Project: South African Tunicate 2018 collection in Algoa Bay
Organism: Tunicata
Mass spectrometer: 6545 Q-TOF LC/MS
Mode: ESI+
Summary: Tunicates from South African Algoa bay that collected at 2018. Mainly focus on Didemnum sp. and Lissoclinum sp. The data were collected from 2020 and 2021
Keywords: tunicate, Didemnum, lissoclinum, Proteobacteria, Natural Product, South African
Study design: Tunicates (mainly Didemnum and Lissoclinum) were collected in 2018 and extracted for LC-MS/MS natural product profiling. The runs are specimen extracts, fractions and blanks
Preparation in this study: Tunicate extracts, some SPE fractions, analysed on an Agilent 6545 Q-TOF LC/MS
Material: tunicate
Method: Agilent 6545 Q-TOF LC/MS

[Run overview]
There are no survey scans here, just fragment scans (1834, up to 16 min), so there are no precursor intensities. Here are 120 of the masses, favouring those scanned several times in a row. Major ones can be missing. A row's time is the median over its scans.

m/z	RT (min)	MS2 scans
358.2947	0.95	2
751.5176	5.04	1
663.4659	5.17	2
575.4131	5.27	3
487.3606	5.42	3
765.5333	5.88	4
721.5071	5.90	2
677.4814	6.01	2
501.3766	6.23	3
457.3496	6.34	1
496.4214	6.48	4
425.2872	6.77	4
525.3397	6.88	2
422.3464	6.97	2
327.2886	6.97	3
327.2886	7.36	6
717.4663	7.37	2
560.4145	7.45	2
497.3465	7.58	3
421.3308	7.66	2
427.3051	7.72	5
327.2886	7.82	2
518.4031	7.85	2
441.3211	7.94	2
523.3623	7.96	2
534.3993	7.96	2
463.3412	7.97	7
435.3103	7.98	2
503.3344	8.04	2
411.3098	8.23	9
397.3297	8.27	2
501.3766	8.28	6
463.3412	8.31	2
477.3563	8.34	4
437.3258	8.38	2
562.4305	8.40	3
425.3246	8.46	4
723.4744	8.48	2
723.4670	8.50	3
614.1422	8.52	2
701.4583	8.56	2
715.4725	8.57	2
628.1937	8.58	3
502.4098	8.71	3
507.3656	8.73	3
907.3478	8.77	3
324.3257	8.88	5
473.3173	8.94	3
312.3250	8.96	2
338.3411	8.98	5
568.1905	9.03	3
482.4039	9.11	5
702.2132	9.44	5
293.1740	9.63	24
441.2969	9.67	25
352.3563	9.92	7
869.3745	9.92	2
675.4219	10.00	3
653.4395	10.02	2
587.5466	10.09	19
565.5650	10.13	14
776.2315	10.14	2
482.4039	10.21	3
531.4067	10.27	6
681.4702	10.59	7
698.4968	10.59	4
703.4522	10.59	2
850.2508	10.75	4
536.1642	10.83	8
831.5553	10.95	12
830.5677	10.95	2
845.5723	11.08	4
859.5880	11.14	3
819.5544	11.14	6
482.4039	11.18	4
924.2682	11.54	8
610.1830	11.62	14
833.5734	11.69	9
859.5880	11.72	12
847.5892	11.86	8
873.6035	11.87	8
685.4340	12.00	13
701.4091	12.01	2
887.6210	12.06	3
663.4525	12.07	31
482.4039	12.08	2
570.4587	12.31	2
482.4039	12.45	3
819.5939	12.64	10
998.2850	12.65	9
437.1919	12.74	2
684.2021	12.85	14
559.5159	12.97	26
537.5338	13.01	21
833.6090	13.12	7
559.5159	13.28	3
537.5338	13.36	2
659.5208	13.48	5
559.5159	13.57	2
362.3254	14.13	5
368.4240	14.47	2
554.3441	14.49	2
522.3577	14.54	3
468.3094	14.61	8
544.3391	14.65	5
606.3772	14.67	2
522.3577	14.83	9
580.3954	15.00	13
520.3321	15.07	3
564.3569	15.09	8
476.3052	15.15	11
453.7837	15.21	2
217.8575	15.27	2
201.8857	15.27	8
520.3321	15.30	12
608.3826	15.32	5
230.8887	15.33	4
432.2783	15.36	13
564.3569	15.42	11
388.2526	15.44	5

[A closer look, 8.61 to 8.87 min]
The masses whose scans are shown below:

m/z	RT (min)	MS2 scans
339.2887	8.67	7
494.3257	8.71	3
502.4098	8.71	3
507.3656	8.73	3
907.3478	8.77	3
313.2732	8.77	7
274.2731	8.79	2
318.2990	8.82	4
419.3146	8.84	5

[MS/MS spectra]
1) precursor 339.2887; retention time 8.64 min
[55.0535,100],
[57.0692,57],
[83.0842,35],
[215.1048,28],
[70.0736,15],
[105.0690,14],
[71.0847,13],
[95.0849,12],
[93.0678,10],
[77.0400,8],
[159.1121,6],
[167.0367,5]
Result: Tentative composition C21H39O3+.
Assigned peaks: 55.0535 C4H7+ | 57.0692 C4H9+ | 71.0847 C5H11+ | 95.0849 C7H11+ | 105.0690 C8H9+

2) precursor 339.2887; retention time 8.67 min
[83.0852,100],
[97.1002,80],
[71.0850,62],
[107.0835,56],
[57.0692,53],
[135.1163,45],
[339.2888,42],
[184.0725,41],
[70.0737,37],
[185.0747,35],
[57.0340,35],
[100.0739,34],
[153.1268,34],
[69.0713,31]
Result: By mass alone: 135.1163 C10H15+, 83.0852 C6H11+, 71.0850 C5H11+, 57.0692 C4H9+, 57.0340 C3H5O+.

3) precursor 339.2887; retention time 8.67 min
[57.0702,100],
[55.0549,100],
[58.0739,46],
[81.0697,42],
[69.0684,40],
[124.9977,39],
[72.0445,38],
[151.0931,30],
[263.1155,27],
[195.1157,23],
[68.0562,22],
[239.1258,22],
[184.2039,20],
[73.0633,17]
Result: Ion C21H39O3+, likely [M+H]+ of C21H38O3; structure open.

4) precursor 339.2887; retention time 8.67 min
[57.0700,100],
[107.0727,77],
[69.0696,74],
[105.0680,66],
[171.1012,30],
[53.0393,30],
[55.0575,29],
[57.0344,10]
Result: Tentative composition C21H39O3+.
Assigned peaks: 53.0393 C4H5+ | 57.0344 C3H5O+ | 57.0700 C4H9+ | 69.0696 C5H9+ | 171.1012 C9H15O3+

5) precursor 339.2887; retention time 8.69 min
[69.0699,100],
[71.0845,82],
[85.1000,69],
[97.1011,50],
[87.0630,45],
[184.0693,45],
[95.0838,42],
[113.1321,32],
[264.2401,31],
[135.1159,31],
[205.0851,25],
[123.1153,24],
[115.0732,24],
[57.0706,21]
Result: Tentative composition C21H39O3+.

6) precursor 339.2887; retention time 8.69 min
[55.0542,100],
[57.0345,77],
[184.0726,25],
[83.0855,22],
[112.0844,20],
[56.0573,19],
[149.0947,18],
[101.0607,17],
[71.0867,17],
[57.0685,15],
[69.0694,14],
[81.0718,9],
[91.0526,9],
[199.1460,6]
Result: Ion C21H39O3+, likely [M+H]+ of C21H38O3; structure open.

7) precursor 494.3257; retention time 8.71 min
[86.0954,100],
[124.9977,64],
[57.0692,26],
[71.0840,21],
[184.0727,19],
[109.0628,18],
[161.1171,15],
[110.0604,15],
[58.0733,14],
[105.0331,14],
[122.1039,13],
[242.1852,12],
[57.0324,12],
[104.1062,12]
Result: Tentatively the lipid LPC 16:1 (C24H48NO7P, [M+H]+).
Assigned peaks: 57.0692 C4H9+ | 86.0954 C5H12N+ | 104.1062 C5H14NO+ | 105.0331 C7H5O+ | 110.0604 C6H8NO+ | 161.1171 C8H17O3+ | 184.0727 C5H15NO4P+

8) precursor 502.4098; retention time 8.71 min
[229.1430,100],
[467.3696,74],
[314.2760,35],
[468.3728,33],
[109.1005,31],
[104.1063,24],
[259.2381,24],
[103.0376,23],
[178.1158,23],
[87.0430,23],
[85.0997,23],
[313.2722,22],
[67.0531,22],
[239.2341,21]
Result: Tentative composition C28H56NO6+.

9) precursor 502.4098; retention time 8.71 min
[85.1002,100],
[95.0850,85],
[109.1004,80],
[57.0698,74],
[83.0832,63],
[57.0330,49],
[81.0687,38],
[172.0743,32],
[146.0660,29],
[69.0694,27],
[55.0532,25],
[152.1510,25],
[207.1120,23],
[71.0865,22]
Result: Tentative composition C28H56NO6+.
Assigned peaks: 55.0532 C4H7+ | 57.0330 C3H5O+ | 57.0698 C4H9+ | 69.0694 C5H9+ | 85.1002 C6H13+ | 95.0850 C7H11+ | 109.1004 C8H13+

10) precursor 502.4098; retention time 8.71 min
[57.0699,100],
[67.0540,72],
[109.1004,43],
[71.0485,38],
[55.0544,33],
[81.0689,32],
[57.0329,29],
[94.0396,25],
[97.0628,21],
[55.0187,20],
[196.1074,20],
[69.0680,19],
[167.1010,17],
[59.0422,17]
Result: Tentative composition C28H56NO6+.
Assigned peaks: 55.0187 C3H3O+ | 55.0544 C4H7+ | 57.0329 C3H5O+ | 57.0699 C4H9+ | 67.0540 C5H7+ | 71.0485 C4H7O+ | 81.0689 C6H9+ | 109.1004 C8H13+

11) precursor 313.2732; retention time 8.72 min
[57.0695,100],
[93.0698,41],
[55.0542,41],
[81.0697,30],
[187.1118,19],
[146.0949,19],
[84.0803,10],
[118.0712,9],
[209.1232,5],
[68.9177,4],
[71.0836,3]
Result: By mass alone: 93.0698 C7H9+, 84.0803 C5H10N+, 81.0697 C6H9+, 57.0695 C4H9+, 55.0542 C4H7+.

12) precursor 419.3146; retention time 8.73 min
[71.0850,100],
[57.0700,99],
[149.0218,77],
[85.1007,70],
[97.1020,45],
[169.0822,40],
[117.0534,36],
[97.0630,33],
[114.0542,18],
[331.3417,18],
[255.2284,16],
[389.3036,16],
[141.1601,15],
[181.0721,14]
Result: Tentatively Maxacalcitol, C=C1C(=CC=C2CCCC3(C)C2CCC3C(C)OCCC(C)(C)O)CC(O)CC1O or a related isomer (C26H42O4, [M+H]+). Class: Benzene and substituted derivatives.
Assigned peaks: 57.0700 C4H9+ | 71.0850 C5H11+ | 85.1007 C6H13+ | 97.1020 C7H13+ | 389.3036 C25H41O3+
Possible structures for C26H42O4 [M+H]+ (probability): 43% Maxacalcitol, C=C1C(=CC=C2CCCC3(C)C2CCC3C(C)OCCC(C)(C)O)CC(O)CC1O | 9% Diisononyl phthalate, CC(C)CCCCCCOC(=O)c1ccccc1C(=O)OCCCCCCC(C)C | 6% Octyl decyl phthalate, CCCCCCCCCCOC(=O)c1ccccc1C(=O)OCCCCCCCC | 3% Dinonyl phthalate, CCCCCCCCCOC(=O)c1ccccc1C(=O)OCCCCCCCCC | 39% something else

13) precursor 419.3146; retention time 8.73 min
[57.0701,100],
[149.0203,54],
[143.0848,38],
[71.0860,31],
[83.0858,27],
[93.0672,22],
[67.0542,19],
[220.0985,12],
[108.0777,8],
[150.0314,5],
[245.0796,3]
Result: Ion C26H43O4+, likely [M+H]+ of C26H42O4; structure open.
Assigned peaks: 57.0701 C4H9+ | 67.0542 C5H7+ | 71.0860 C5H11+ | 83.0858 C6H11+ | 143.0848 C11H11+
Possible structures for C26H42O4 [M+H]+ (probability): 16% Diisononyl phthalate, CC(C)CCCCCCOC(=O)c1ccccc1C(=O)OCCCCCCC(C)C | 6% Bis(3,5,5-trimethylhexyl) phthalate, CC(CCOC(=O)c1ccccc1C(=O)OCCC(C)CC(C)(C)C)CC(C)(C)C | 4% CC(C)CCCCCCCOC(=O)c1ccccc1C(=O)OCCCCCC(C)C | 4% bis(4,6-dimethylheptyl) benzene-1,2-dicarboxylate, CC(C)CC(C)CCCOC(=O)c1ccccc1C(=O)OCCCC(C)CC(C)C | 4% bis(2,6-dimethylheptyl) benzene-1,2-dicarboxylate, CC(C)CCCC(C)COC(=O)c1ccccc1C(=O)OCC(C)CCCC(C)C | 66% something else

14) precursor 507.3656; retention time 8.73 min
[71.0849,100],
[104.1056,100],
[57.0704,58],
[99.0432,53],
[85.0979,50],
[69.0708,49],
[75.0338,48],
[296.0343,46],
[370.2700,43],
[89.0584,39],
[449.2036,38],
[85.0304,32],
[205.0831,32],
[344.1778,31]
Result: Tentative composition C28H52NaO6+. Much of the strong signal is not assigned to this ion.

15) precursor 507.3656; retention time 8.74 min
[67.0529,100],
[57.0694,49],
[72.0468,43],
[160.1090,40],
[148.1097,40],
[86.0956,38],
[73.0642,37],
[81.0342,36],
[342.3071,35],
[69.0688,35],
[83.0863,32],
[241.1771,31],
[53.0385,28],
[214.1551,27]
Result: By mass alone: 86.0956 C5H12N+, 83.0863 C6H11+, 81.0342 C5H5O+, 57.0694 C4H9+, 53.0385 C4H5+.

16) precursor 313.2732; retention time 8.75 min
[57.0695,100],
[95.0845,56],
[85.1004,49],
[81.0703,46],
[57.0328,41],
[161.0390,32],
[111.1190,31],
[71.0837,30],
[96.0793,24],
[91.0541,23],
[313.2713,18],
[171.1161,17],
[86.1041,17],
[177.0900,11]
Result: The ion is C19H37O3+. Class: Glycerolipids.
Assigned peaks: 57.0328 C3H5O+ | 57.0695 C4H9+ | 81.0703 C6H9+ | 85.1004 C6H13+ | 91.0541 C7H7+ | 313.2713 C19H37O3+ (precursor)

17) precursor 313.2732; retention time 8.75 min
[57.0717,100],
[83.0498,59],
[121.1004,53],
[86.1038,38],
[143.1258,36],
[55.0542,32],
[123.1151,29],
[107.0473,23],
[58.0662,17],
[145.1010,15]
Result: Tentative composition C19H37O3+. Much of the strong signal is not assigned to this ion.

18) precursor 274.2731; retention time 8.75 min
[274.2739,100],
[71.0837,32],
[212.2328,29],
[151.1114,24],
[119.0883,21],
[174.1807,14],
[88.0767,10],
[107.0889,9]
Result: Tentative composition C16H36NO2+.

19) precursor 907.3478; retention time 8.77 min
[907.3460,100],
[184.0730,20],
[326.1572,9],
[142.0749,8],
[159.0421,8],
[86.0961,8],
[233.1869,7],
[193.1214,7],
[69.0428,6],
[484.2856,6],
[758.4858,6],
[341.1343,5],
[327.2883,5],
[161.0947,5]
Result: By mass alone: 86.0961 C5H12N+.

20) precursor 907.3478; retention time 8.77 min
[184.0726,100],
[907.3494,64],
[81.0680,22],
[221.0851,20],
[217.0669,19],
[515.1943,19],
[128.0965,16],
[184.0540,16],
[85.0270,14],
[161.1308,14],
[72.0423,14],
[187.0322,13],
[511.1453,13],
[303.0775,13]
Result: Unknown.

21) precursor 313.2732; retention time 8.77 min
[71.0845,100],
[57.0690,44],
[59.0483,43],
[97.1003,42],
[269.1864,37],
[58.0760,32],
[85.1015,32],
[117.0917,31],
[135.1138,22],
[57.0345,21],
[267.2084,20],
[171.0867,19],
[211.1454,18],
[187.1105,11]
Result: Tentative composition C19H37O3+.
Assigned peaks: 57.0690 C4H9+ | 59.0483 C3H7O+ | 71.0845 C5H11+ | 85.1015 C6H13+ | 97.1003 C7H13+ | 117.0917 C6H13O2+

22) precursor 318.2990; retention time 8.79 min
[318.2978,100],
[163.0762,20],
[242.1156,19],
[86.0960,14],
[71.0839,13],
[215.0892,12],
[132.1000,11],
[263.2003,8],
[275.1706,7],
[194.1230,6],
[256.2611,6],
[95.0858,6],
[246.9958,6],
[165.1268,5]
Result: By mass alone: 95.0858 C7H11+, 86.0960 C5H12N+.

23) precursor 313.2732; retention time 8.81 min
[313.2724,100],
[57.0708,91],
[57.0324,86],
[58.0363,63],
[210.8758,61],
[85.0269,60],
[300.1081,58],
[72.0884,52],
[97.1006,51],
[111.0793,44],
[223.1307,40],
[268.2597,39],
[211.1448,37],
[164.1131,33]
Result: Tentative composition C19H37O3+. This scan alone may not settle the call.

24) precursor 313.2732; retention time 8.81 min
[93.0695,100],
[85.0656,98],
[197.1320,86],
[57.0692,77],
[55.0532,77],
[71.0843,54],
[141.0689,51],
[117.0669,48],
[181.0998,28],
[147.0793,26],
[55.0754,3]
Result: Tentative composition C19H37O3+.
Assigned peaks: 55.0532 C4H7+ | 57.0692 C4H9+ | 85.0656 C5H9O+ | 93.0695 C7H9+

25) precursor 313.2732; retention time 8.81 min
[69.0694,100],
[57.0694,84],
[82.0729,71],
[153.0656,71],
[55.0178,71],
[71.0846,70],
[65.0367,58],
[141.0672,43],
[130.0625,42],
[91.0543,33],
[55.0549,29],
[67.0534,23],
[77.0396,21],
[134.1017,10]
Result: Ion C19H37O3+, likely [M+H]+ of C19H36O3; structure open.
Assigned peaks: 55.0178 C3H3O+ | 55.0549 C4H7+ | 57.0694 C4H9+ | 67.0534 C5H7+ | 69.0694 C5H9+ | 71.0846 C5H11+ | 91.0543 C7H7+
Possible structures for C19H36O3 [M+H]+ (probability): 4% Octadecanoic acid, 8-oxo-, methyl ester, CCCCCCCCCCC(=O)CCCCCCC(=O)OC | 4% CCCCCCCCC1OC1CCCCCCCC(=O)OC | 3% Methyl 5-oxooctadecanoate, CCCCCCCCCCCCCC(=O)CCCC(=O)OC | 89% something else

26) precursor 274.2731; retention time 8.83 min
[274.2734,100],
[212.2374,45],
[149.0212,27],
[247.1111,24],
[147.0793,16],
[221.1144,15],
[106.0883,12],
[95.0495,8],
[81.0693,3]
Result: Tentative composition C16H36NO2+.

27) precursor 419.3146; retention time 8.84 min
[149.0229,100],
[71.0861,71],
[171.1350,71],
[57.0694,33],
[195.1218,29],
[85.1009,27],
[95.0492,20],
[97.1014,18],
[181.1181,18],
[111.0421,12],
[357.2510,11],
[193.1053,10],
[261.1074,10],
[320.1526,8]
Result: Ion C26H43O4+, likely [M+H]+ of C26H42O4; structure open. Class: Benzene and substituted derivatives. This scan alone may not settle the call.
Assigned peaks: 57.0694 C4H9+ | 71.0861 C5H11+ | 85.1009 C6H13+ | 95.0492 C6H7O+ | 97.1014 C7H13+ | 149.0229 C8H5O3+

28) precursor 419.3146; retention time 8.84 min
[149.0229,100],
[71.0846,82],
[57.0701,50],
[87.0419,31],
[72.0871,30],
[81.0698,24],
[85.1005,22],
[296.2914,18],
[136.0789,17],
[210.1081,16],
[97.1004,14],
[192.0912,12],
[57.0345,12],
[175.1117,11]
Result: Tentative formulas, best first: C26H43O4+, score 0.66. If C26H43O4+: fragments: 175.1117 C12H15O+, 149.0229 C8H5O3+, 97.1004 C7H13+, 85.1005 C6H13+, 81.0698 C6H9+, 71.0846 C5H11+, 57.0701 C4H9+. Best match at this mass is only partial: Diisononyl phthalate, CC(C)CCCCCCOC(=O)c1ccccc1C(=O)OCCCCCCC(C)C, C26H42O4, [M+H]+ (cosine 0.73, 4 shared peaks).

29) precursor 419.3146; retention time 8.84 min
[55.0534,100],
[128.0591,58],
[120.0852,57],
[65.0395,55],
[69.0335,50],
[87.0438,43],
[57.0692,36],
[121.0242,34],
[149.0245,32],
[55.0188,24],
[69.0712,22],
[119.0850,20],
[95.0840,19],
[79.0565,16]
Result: Ion C26H43O4+, likely [M+H]+ of C26H42O4; structure open. This scan alone may not settle the call.
Assigned peaks: 55.0188 C3H3O+ | 55.0534 C4H7+ | 57.0692 C4H9+ | 65.0395 C5H5+ | 69.0335 C4H5O+ | 87.0438 C4H7O2+ | 119.0850 C9H11+
Possible structures for C26H42O4 [M+H]+ (probability): 19% Diisononyl phthalate, CC(C)CCCCCCOC(=O)c1ccccc1C(=O)OCCCCCCC(C)C | 5% Octyl decyl phthalate, CCCCCCCCCCOC(=O)c1ccccc1C(=O)OCCCCCCCC | 4% Dinonyl phthalate, CCCCCCCCCOC(=O)c1ccccc1C(=O)OCCCCCCCCC | 3% CC(C)CCCCCCCOC(=O)c1ccccc1C(=O)OCCCCCC(C)C | 69% something else

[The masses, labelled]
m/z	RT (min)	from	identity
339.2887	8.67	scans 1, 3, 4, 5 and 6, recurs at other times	probably C21H38O3 [M+H]+ (perhaps background, or a peak's tail)
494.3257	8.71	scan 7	tentatively LPC 16:1, C24H48NO7P [M+H]+
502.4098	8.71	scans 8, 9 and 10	tentatively C28H56NO6+
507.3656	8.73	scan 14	tentatively C28H52NaO6+ (the spectrum may be mixed)
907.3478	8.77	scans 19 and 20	not assigned
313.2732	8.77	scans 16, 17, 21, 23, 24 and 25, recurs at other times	probably C19H36O3 [M+H]+ (perhaps background, or a peak's tail)
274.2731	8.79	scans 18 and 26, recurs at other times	tentatively C16H36NO2+ (perhaps background, or a peak's tail)
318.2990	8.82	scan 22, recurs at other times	not assigned (perhaps background, or a peak's tail)
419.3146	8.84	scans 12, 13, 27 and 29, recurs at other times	tentatively Maxacalcitol or an isomer, C26H42O4 [M+H]+ (perhaps background, or a peak's tail)